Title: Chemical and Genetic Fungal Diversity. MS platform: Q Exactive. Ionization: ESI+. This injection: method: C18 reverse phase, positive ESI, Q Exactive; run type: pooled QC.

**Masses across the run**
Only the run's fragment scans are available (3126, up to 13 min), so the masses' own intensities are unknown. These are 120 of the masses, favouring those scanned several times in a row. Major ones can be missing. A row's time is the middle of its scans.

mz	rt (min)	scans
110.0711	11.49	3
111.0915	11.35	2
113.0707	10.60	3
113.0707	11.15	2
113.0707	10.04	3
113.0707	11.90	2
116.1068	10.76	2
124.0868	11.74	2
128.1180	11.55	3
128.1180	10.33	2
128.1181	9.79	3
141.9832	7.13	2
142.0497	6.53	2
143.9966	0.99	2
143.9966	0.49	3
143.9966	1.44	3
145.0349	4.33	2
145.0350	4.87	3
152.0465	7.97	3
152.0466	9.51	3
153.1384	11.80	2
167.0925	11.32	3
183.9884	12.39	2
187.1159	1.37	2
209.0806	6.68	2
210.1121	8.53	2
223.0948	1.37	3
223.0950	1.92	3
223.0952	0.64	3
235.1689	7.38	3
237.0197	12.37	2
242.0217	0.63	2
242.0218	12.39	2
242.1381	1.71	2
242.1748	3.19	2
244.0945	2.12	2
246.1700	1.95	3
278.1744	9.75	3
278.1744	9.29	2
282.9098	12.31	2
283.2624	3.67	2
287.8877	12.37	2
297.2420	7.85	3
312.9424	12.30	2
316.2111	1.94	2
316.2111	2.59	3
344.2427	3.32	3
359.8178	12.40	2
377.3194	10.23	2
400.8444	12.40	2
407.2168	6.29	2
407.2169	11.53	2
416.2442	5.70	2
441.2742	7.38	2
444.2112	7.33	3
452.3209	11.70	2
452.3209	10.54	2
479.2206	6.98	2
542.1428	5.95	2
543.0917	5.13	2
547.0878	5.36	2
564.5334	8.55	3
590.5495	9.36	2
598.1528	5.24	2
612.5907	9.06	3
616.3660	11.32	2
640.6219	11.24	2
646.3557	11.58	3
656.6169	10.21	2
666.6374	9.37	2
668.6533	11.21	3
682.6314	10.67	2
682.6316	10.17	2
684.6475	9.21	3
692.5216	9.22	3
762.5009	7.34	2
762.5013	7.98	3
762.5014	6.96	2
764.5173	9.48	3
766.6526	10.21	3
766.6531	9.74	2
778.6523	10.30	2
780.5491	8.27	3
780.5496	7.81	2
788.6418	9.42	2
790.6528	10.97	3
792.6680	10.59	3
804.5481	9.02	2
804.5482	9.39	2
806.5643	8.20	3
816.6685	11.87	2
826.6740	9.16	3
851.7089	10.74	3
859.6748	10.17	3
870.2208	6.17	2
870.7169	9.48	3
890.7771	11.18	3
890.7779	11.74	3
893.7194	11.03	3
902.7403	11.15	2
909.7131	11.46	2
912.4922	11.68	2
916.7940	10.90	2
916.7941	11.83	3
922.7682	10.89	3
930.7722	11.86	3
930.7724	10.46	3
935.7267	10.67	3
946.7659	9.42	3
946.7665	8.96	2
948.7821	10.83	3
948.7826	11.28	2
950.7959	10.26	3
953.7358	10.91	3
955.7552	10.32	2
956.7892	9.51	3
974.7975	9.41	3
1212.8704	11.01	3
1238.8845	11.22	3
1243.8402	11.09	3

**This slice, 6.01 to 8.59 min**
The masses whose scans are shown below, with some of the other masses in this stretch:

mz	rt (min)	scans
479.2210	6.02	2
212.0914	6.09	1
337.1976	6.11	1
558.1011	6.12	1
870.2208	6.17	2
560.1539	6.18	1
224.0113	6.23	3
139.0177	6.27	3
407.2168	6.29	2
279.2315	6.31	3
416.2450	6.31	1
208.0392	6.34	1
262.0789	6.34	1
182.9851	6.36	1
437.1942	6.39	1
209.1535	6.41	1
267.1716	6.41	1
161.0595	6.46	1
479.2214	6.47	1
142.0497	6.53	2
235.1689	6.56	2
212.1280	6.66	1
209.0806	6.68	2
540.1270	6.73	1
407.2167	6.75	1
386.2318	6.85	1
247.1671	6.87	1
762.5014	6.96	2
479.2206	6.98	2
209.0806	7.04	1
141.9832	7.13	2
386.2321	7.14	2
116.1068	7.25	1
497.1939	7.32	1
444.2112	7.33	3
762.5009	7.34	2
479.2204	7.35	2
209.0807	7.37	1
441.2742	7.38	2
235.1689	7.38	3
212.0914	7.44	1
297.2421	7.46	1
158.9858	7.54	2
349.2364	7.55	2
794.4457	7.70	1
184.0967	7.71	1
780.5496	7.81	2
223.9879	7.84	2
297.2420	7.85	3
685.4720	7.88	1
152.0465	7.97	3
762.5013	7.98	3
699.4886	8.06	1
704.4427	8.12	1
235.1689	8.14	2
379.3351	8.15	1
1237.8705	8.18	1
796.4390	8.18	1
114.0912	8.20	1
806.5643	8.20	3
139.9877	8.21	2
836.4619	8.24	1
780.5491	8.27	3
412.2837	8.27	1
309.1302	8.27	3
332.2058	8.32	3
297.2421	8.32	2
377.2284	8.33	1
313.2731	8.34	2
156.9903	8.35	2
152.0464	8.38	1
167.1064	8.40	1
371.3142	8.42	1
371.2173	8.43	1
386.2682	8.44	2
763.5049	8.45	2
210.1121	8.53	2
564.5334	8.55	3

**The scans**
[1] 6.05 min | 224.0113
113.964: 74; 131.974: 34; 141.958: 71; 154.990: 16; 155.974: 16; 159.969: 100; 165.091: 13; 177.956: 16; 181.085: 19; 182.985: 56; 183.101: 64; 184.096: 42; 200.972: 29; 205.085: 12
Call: Likely iron adduct ion: FeC7H10N3O2+. Estimated probability 0.90.

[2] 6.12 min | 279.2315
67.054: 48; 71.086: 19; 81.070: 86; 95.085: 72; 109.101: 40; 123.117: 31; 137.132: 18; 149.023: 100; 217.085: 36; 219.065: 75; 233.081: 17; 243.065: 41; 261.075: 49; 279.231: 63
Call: The ion is C18H31O2+. Estimated probability 1.00.
Fragment ions:
  279.231 precursor
  137.132 C10H17+
  123.117 C9H15+
  109.101 C8H13+
  95.085 C7H11+
  81.070 C6H9+
  71.086 C5H11+
  67.054 C5H7+

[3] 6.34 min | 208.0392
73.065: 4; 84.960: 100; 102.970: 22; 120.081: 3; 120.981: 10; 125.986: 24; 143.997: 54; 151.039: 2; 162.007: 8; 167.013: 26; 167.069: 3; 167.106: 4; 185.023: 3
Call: Likely calcium adduct ion: CaC7H10N3O2+. A better scan would help confirm this. Estimated probability 0.79.

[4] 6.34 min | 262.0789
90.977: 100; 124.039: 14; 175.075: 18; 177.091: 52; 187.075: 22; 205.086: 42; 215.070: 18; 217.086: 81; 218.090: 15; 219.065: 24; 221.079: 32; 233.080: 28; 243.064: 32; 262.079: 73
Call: Best ion formula, uncertain: C14H13O5+. What was isolated is the M+1 isotope of that ion. Estimated probability 0.63.

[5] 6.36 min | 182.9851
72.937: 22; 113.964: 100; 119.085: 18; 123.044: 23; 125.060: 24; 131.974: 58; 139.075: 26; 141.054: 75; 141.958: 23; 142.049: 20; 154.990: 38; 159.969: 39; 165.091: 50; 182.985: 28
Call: Likely iron adduct ion: FeC5H7N2O2+. Estimated probability 0.65.

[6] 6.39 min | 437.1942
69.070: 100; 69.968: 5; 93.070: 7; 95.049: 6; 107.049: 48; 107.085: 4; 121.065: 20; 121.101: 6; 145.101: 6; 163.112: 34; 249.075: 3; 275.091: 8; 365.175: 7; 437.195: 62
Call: Best ion formula, uncertain: C26H29O6+. Estimated probability 0.56.
Fragment ions:
  437.195 precursor
  365.175 C23H25O4+ loss of C3H4O2
  275.091 C15H15O5+
  163.112 C11H15O+
  145.101 C11H13+
  121.101 C9H13+
  121.065 C8H9O+
  107.085 C8H11+
  107.049 C7H7O+
  95.049 C6H7O+
  93.070 C7H9+
  69.070 C5H9+

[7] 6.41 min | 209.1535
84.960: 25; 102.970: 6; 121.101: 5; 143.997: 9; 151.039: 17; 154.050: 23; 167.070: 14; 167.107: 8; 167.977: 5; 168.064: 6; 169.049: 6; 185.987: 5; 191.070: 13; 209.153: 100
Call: The ion is C13H21O2+. A better scan would help confirm this.

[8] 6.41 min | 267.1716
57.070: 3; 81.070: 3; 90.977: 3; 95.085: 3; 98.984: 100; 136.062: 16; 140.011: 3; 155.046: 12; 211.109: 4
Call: C12H28O4P+; most likely C12H27O4P as [M+H]+. No structure assigned. Estimated probability 0.93.
Fragment ions:
  155.046 C4H12O4P+
  98.984 H4O4P+

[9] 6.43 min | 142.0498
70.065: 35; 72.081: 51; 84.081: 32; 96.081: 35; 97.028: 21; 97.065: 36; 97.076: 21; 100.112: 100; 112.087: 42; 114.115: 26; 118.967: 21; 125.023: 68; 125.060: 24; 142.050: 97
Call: The ion is C6H8NO3+. A better scan would help confirm this.

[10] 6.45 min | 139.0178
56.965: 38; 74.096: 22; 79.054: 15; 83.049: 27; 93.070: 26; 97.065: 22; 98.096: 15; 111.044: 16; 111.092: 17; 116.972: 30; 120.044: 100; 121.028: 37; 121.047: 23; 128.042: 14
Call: Likely calcium adduct ion: CaC4H7N2O+. A better scan would help confirm this. Estimated probability 0.77.

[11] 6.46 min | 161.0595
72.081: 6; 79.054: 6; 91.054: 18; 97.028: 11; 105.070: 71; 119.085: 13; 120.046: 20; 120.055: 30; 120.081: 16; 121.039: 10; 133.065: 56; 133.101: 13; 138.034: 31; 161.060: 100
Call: Neutral losses: CO to 133.065. Small ions: 120.055 C6H6N3+, 105.070 C8H9+, 91.054 C7H7+, 79.054 C6H7+, 72.081 C4H10N+. Often a marker: 91.054 (benzyl or tropylium); isomers are possible. Formula: undetermined. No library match.

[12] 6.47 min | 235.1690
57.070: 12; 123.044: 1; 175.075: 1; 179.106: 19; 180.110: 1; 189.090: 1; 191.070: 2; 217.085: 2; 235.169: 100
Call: Likely 3,5-Ditert-butyl-4-hydroxybenzaldehyde, CC(C)(C)c1cc(C=O)cc(C(C)(C)C)c1O (C15H22O2, [M+H]+). Estimated probability 0.88.
Candidates for C15H22O2 [M+H]+, with the chance of each:
  3,5-Ditert-butyl-4-hydroxybenzaldehyde, CC(C)(C)c1cc(C=O)cc(C(C)(C)C)c1O, p=0.88
  3,5-Di-tert-butylsalicylaldehyde, CC(C)(C)c1cc(C=O)c(O)c(C(C)(C)C)c1, p=0.06
  not listed, p=0.06
Fragment ions:
  235.169 precursor
  179.106 C11H15O2+ loss of C4H8
  123.044 C7H7O2+
  57.070 C4H9+

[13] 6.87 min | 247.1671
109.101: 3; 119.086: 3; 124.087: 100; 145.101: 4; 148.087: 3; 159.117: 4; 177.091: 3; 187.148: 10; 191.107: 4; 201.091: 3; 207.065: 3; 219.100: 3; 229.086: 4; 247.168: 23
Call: Best ion formula, uncertain: C16H23O2+.

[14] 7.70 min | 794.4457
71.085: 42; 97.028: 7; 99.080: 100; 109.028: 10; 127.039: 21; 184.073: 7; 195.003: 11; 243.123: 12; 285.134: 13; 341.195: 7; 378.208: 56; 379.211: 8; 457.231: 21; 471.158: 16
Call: Small ions: 127.039 C6H7O3+, 109.028 C6H5O2+, 99.080 C6H11O+, 97.028 C5H5O2+, 71.085 C5H11+. Formula: undetermined. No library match.

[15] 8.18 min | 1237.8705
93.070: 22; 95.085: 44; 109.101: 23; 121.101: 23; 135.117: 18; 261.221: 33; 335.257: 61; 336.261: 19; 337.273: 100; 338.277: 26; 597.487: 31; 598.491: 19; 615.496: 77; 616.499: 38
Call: Small ions: 135.117 C10H15+, 121.101 C9H13+, 109.101 C8H13+, 95.085 C7H11+, 93.070 C7H9+. Formula: undetermined. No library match.

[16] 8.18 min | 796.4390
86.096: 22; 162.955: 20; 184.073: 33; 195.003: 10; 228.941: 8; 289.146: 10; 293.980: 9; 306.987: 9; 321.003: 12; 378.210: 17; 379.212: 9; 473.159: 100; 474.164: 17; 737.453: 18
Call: Small ions: 86.096 C5H12N+. Formula: undetermined. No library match.

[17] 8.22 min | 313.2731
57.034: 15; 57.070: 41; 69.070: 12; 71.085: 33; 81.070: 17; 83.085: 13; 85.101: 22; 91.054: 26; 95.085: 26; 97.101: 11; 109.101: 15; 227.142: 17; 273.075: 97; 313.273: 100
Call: The ion is C19H37O3+. Estimated probability 1.00.
Fragment ions:
  313.273 precursor
  109.101 C8H13+
  97.101 C7H13+
  95.085 C7H11+
  91.054 C7H7+
  85.101 C6H13+
  83.085 C6H11+
  81.070 C6H9+
  71.085 C5H11+
  69.070 C5H9+
  57.070 C4H9+
  57.034 C3H5O+

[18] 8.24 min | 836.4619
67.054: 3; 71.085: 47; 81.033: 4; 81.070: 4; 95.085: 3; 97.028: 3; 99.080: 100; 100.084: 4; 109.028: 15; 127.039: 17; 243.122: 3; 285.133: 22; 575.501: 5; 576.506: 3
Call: Small ions: 127.039 C6H7O3+, 109.028 C6H5O2+, 99.080 C6H11O+, 71.085 C5H11+. Formula: undetermined. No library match.

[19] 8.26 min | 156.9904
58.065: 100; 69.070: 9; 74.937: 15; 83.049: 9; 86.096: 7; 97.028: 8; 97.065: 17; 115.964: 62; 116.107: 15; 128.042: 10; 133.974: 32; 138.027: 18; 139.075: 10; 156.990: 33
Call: Formula: undetermined. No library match.

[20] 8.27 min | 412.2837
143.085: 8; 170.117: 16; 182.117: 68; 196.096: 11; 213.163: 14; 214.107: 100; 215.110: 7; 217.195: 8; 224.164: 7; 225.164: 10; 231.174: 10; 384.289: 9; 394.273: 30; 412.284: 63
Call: The ion is C26H38NO3+. Estimated probability 0.99. Likely class: Prenol lipids.
Fragment ions:
  412.284 precursor
  394.273 C26H36NO2+ loss of H2O
  384.289 C25H38NO2+ loss of CO
  231.174 C16H23O+
  225.164 C17H21+
  224.164 C13H22NO2+
  217.195 C16H25+
  213.163 C16H21+
  196.096 C10H14NO3+
  182.117 C10H16NO2+
  170.117 C9H16NO2+
  143.085 C11H11+

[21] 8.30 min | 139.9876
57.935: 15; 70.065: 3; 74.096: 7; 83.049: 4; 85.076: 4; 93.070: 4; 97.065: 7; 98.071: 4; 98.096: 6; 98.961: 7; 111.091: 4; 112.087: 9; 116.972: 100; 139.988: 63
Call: Likely nickel adduct ion: NiC4H6N2+. Estimated probability 0.60.

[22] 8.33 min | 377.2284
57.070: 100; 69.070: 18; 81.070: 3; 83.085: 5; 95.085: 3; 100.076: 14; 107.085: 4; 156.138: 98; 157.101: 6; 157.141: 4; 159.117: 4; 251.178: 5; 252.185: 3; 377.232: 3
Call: Small ions: 157.101 C12H13+, 156.138 C9H18NO+, 100.076 C5H10NO+, 83.085 C6H11+, 69.070 C5H9+, 57.070 C4H9+. Ranked ion formulas (unconfirmed): C17H33N2O7+ 0.13. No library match.

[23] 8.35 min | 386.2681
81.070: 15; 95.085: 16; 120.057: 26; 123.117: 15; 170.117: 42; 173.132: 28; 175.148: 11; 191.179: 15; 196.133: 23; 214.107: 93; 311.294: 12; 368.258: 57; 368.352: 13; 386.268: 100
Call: C24H36NO3+; most likely C24H35NO3 as [M+H]+. No structure assigned. Estimated probability 0.79.
Fragment ions:
  386.268 precursor
  368.258 C24H34NO2+ loss of H2O
  196.133 C11H18NO2+
  191.179 C14H23+
  175.148 C13H19+
  173.132 C13H17+
  170.117 C9H16NO2+
  123.117 C9H15+
  120.057 C8H8O+•
  95.085 C7H11+
  81.070 C6H9+

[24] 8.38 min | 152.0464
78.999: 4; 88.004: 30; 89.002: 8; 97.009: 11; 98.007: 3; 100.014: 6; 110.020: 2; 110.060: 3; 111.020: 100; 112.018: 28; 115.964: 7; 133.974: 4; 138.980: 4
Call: Best ion formula, uncertain: C6H11KNO+. This ion alone may not settle the call. Estimated probability 0.68.
Fragment ions:
  111.020 C4H8KO+ loss of C2H3N

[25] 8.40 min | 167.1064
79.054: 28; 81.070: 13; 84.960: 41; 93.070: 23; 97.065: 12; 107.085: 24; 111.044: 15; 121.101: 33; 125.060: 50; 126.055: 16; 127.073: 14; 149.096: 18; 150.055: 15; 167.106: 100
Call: Neutral losses: H2O to 149.096, C3H6 to 125.060, CH2O2 to 121.101, C2H4O2 to 107.085. Small ions: 149.096 C10H13O+, 125.060 C7H9O2+, 121.101 C9H13+, 111.044 C6H7O2+, 107.085 C8H11+, 97.065 C6H9O+, 93.070 C7H9+, 81.070 C6H9+, 79.054 C6H7+. Formula: undetermined. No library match.

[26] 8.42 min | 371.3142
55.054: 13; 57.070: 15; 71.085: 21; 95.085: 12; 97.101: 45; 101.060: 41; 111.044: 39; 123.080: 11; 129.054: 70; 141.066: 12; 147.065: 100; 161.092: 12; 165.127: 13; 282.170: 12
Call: Likely Di(2-ethylhexyl) adipate, CCCCC(CC)COC(=O)CCCCC(=O)OCC(CC)CCCC (C22H42O4, [M+H]+). Estimated probability 0.84.
Candidates for C22H42O4 [M+H]+, with the chance of each:
  Di(2-ethylhexyl) adipate, CCCCC(CC)COC(=O)CCCCC(=O)OCC(CC)CCCC, p=0.84
  not listed, p=0.16
Fragment ions:
  165.127 C11H17O+
  147.065 C6H11O4+
  129.054 C6H9O3+
  123.080 C8H11O+
  111.044 C6H7O2+
  101.060 C5H9O2+
  97.101 C7H13+
  95.085 C7H11+
  71.085 C5H11+
  57.070 C4H9+
  55.054 C4H7+

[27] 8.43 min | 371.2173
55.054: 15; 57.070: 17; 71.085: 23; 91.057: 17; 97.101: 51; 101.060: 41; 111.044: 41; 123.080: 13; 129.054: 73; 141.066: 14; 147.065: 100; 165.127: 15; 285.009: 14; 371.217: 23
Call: Best ion formula, uncertain: C21H32NaO4+. This ion alone may not settle the call. Estimated probability 0.72.
Fragment ions:
  371.217 precursor
  165.127 C11H17O+
  147.065 C6H11O4+
  129.054 C6H9O3+
  123.080 C8H11O+
  111.044 C6H7O2+
  101.060 C5H9O2+
  97.101 C7H13+
  71.085 C5H11+
  57.070 C4H9+
  55.054 C4H7+

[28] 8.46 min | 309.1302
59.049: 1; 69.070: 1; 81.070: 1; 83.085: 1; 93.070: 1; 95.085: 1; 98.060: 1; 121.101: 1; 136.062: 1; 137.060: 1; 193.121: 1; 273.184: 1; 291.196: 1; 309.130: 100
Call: Best ion formula, uncertain: C14H22NaO6+. Estimated probability 0.70.
Fragment ions:
  309.130 precursor
  193.121 C12H17O2+
  137.060 C8H9O2+
  121.101 C9H13+
  95.085 C7H11+
  93.070 C7H9+
  83.085 C6H11+
  81.070 C6H9+
  69.070 C5H9+
  59.049 C3H7O+

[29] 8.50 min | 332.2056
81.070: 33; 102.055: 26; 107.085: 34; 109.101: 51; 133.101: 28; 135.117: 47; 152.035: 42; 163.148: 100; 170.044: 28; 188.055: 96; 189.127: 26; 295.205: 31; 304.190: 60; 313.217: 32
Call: Small ions: 163.148 C12H19+, 135.117 C10H15+, 133.101 C10H13+, 109.101 C8H13+, 107.085 C8H11+, 102.055 C4H8NO2+, 81.070 C6H9+. Formula: undetermined. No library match.

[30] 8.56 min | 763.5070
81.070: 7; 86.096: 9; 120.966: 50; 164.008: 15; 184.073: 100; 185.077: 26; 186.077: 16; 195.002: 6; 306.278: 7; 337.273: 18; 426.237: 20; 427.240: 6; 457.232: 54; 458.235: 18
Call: Best ion formula, uncertain: C41H74NNaO8P+. What was isolated is the M+1 isotope of that ion. Estimated probability 0.62.

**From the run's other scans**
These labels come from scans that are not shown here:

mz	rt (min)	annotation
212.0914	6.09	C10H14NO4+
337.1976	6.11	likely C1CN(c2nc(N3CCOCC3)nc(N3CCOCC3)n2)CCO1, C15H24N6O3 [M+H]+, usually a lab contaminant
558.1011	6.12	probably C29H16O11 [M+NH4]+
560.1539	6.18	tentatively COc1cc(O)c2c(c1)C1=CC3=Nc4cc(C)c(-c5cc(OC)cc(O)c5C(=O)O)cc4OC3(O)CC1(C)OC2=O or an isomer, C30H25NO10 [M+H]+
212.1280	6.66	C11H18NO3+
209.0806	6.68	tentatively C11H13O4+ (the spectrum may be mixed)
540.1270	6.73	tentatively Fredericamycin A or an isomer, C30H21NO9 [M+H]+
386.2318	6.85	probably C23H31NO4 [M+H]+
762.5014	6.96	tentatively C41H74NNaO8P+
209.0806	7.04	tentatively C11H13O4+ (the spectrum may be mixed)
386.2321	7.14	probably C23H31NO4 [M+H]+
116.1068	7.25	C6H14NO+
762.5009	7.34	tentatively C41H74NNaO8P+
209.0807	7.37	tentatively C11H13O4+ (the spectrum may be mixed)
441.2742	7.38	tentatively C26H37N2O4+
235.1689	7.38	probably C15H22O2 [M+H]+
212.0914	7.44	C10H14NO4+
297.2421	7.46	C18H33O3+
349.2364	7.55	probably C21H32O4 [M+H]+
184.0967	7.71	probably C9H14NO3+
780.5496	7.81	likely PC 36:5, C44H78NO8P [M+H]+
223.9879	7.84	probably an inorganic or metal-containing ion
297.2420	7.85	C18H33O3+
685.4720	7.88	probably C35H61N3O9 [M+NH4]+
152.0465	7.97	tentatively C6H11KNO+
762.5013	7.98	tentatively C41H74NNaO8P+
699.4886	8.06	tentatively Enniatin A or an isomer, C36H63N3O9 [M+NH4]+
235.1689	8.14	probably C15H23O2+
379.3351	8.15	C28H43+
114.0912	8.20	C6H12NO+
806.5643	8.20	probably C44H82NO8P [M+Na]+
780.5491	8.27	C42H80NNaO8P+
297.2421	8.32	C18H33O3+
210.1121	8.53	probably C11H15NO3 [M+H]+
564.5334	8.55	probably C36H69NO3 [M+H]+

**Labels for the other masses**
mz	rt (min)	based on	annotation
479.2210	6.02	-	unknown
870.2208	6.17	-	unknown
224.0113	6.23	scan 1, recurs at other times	probably an iron adduct ion (perhaps background, or a peak's tail)
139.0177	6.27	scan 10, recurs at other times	probably a calcium adduct ion (perhaps background, or a peak's tail)
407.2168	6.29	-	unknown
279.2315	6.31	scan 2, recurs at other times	C18H31O2+ (perhaps background, or a peak's tail)
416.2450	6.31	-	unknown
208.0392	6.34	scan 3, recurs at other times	probably a calcium adduct ion (perhaps background, or a peak's tail)
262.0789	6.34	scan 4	perhaps an isotope peak of C14H13O5+
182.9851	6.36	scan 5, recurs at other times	probably an iron adduct ion (perhaps background, or a peak's tail)
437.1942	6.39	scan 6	tentatively C26H29O6+
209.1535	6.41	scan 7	probably C13H21O2+
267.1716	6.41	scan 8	probably C12H27O4P [M+H]+
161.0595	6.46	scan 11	unknown
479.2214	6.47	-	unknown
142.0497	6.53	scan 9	probably C6H8NO3+
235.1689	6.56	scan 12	likely 3,5-Ditert-butyl-4-hydroxybenzaldehyde, C15H22O2 [M+H]+, usually a lab contaminant
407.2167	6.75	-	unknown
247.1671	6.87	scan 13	tentatively C16H23O2+
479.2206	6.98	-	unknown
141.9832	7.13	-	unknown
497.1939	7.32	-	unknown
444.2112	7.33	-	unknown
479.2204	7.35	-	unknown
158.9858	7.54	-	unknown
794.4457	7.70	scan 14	unknown
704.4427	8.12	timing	probably [M+Na]+ of the molecule that gives 699.4886 (tentatively Enniatin A or an isomer)
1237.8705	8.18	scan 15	unknown
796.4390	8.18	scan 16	unknown
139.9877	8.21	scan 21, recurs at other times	probably a nickel adduct ion (perhaps background, or a peak's tail)
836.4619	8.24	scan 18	unknown
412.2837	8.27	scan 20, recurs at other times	C26H38NO3+ (perhaps background, or a peak's tail)
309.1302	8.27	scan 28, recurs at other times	tentatively C14H22NaO6+ (perhaps background, or a peak's tail)
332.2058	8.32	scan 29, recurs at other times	unknown (perhaps background, or a peak's tail)
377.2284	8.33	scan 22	unknown
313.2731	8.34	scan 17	C19H37O3+
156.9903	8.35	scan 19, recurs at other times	unknown (perhaps background, or a peak's tail)
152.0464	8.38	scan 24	tentatively C6H11KNO+
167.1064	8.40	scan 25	unknown
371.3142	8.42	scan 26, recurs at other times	likely Di(2-ethylhexyl) adipate, C22H42O4 [M+H]+, usually a lab contaminant (perhaps background, or a peak's tail)
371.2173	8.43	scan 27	tentatively C21H32NaO4+
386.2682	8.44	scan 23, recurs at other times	probably C24H35NO3 [M+H]+ (perhaps background, or a peak's tail)
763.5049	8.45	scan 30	perhaps an isotope peak of C41H74NNaO8P+

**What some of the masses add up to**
- At 8.06 min, 2 masses probably come from one molecule, tentatively Enniatin A or an isomer (C36H63N3O9): 699.4886 [M+NH4]+ and 704.4427 [M+Na]+.